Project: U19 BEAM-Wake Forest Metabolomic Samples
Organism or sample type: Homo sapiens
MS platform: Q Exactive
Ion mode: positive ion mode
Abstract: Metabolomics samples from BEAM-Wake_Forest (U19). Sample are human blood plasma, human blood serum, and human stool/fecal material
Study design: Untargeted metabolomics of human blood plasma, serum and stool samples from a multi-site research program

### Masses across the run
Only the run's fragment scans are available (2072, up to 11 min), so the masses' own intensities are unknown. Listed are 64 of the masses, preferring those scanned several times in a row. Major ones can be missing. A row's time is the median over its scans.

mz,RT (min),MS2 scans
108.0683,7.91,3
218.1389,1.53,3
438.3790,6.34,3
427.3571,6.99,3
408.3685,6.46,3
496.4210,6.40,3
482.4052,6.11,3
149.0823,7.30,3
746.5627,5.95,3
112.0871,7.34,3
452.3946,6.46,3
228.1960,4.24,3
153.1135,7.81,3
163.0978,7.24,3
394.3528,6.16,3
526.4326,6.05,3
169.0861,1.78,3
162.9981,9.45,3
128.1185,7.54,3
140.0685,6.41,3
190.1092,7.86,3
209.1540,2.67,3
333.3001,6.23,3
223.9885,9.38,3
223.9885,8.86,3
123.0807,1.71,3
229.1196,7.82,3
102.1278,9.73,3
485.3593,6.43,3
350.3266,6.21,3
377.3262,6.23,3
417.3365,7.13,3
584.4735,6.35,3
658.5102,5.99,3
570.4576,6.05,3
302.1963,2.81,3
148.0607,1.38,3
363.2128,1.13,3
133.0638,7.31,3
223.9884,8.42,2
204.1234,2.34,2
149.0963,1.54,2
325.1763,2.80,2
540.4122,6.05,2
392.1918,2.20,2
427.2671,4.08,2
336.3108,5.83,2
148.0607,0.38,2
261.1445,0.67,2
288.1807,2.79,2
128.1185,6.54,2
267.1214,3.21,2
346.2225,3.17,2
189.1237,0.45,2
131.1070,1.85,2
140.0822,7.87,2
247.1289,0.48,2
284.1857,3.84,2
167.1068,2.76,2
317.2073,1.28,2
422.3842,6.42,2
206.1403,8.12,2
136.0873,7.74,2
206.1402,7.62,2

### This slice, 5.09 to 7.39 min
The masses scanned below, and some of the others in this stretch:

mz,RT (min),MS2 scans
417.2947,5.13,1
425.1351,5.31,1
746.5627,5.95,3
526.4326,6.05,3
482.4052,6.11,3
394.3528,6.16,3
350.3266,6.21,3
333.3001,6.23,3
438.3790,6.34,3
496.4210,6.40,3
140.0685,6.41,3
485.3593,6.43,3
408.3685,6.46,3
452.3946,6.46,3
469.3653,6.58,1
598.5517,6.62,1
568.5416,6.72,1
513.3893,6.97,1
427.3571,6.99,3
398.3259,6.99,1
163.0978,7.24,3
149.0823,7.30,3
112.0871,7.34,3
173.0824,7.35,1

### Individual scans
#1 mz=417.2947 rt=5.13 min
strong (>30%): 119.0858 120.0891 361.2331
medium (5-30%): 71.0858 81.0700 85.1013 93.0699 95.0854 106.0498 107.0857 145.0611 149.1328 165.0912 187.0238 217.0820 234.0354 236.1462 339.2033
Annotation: Ion C21H41N2O6+, likely [M+H]+ of C21H40N2O6; structure open. A better scan would help confirm this.
Peak assignments:
  361.2331 = C17H33N2O6+ loss of C4H8
  217.0820 = C8H13N2O5+
  187.0238 = C7H7O6+
  165.0912 = C10H13O2+
  149.1328 = C11H17+
  145.0611 = C5H9N2O3+
  119.0858 = C9H11+
  107.0857 = C8H11+
  106.0498 = C3H8NO3+
  95.0854 = C7H11+
  93.0699 = C7H9+
  85.1013 = C6H13+
  81.0700 = C6H9+
  71.0858 = C5H11+
Possible structures for C21H40N2O6 [M+H]+ (probability):
  CCCCCCCCCCCCCC(O)CC(=O)NCC(=O)NC(CO)C(=O)O (in silico) 0.11
  CC(C)CCCCCCCCCCC(O)CC(=O)NCC(=O)NC(CO)C(=O)O (in silico) 0.04
  something else 0.85

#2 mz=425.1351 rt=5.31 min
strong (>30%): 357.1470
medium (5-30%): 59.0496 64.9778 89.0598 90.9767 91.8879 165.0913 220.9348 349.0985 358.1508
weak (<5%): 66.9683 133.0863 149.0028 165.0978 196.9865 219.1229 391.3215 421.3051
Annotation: Tentative formulas, best first: C17H26N2NaO7S+ 0.09. By mass alone: 89.0598 C4H9O2+, 59.0496 C3H7O+.

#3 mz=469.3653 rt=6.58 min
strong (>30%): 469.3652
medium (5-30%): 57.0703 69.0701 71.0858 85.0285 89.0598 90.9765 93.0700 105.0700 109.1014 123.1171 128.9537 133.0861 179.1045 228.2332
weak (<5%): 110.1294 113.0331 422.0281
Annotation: By mass alone: 133.0861 C6H13O3+, 123.1171 C9H15+, 109.1014 C8H13+, 105.0700 C8H9+, 93.0700 C7H9+, 89.0598 C4H9O2+, 85.0285 C4H5O2+, 71.0858 C5H11+, 69.0701 C5H9+, 57.0703 C4H9+.

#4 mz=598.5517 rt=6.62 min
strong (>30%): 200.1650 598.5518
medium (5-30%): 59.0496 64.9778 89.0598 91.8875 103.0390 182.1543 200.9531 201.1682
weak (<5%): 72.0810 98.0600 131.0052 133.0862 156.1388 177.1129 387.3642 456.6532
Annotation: Ion formula probably C35H72N3O4+.
Peak assignments:
  598.5518 = C35H72N3O4+ (precursor)
  200.1650 = C11H22NO2+
  182.1543 = C11H20NO+
  103.0390 = C4H7O3+
  98.0600 = C5H8NO+
  59.0496 = C3H7O+

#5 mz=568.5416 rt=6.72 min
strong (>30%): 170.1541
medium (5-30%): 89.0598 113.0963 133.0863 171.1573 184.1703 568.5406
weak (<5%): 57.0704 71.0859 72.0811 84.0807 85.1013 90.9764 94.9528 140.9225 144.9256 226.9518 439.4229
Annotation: Tentative formulas, best first: C34H70N3O3+ 0.16. By mass alone: 170.1541 C10H20NO+, 133.0863 C6H13O3+, 113.0963 C7H13O+, 89.0598 C4H9O2+.

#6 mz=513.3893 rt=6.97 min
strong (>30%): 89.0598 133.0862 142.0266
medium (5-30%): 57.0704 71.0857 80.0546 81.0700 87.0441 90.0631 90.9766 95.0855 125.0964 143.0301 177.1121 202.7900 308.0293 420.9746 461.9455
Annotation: By mass alone: 133.0862 C6H13O3+, 125.0964 C8H13O+, 95.0855 C7H11+, 89.0598 C4H9O2+, 87.0441 C4H7O2+, 81.0700 C6H9+, 71.0857 C5H11+, 57.0704 C4H9+.

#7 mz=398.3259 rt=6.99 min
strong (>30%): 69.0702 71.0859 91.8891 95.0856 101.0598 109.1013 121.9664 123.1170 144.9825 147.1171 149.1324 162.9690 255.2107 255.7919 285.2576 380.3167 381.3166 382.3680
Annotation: Ion formula probably C23H44NO4+.
Peak assignments:
  380.3167 = C23H42NO3+ loss of H2O
  285.2576 = C21H33+
  149.1324 = C11H17+
  147.1171 = C11H15+
  123.1170 = C9H15+
  109.1013 = C8H13+
  101.0598 = C5H9O2+
  95.0856 = C7H11+
  71.0859 = C5H11+
  69.0702 = C5H9+

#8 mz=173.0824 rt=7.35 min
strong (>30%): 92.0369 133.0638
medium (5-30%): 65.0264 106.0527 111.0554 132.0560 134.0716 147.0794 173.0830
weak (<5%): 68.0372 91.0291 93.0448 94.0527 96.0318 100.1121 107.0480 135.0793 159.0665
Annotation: Ion formula probably C9H9N4+. Possibly formed in the source.
Peak assignments:
  173.0830 = C9H9N4+ (precursor)
  147.0794 = C8H9N3+•
  134.0716 = C7H8N3+ loss of C2HN
  133.0638 = C7H7N3+•
  132.0560 = C7H6N3+ loss of C2H3N
  106.0527 = C6H6N2+•
  92.0369 = C5H4N2+•
  65.0264 = C4H3N+•

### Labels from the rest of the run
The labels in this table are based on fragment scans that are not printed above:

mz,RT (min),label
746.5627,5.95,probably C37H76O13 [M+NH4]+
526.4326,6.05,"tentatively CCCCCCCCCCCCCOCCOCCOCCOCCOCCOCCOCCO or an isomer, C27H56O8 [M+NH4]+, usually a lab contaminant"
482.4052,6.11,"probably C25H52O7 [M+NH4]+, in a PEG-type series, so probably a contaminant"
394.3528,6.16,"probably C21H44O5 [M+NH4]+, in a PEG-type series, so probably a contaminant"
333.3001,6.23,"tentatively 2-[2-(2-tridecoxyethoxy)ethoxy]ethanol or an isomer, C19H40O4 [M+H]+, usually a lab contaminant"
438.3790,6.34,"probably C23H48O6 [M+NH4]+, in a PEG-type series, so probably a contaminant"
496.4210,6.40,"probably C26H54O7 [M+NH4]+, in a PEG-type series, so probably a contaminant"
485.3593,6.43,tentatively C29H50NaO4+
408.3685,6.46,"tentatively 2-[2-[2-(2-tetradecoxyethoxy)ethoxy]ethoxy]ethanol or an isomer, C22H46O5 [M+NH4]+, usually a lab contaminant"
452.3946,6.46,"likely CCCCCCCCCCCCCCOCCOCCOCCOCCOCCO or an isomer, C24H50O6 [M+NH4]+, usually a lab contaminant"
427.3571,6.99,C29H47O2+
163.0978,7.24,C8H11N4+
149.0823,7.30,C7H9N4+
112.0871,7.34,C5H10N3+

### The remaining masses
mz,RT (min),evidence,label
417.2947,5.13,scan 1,probably C21H40N2O6 [M+H]+
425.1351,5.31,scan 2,no label
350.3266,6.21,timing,"probably [M+NH4]+ of the molecule that gives 333.3001 (tentatively 2-[2-(2-tridecoxyethoxy)ethoxy]ethanol or an isomer), usually a lab contaminant"
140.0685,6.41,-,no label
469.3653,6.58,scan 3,no label
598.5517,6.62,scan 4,tentatively C35H72N3O4+
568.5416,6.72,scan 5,no label
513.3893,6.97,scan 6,no label
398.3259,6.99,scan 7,tentatively C23H44NO4+
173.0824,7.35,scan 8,tentatively C9H9N4+

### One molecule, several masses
- At 6.23 min, 2 masses probably come from one molecule, tentatively 2-[2-(2-tridecoxyethoxy)ethoxy]ethanol or an isomer (C19H40O4), usually a lab contaminant: 333.3001 [M+H]+ and 350.3266 [M+NH4]+.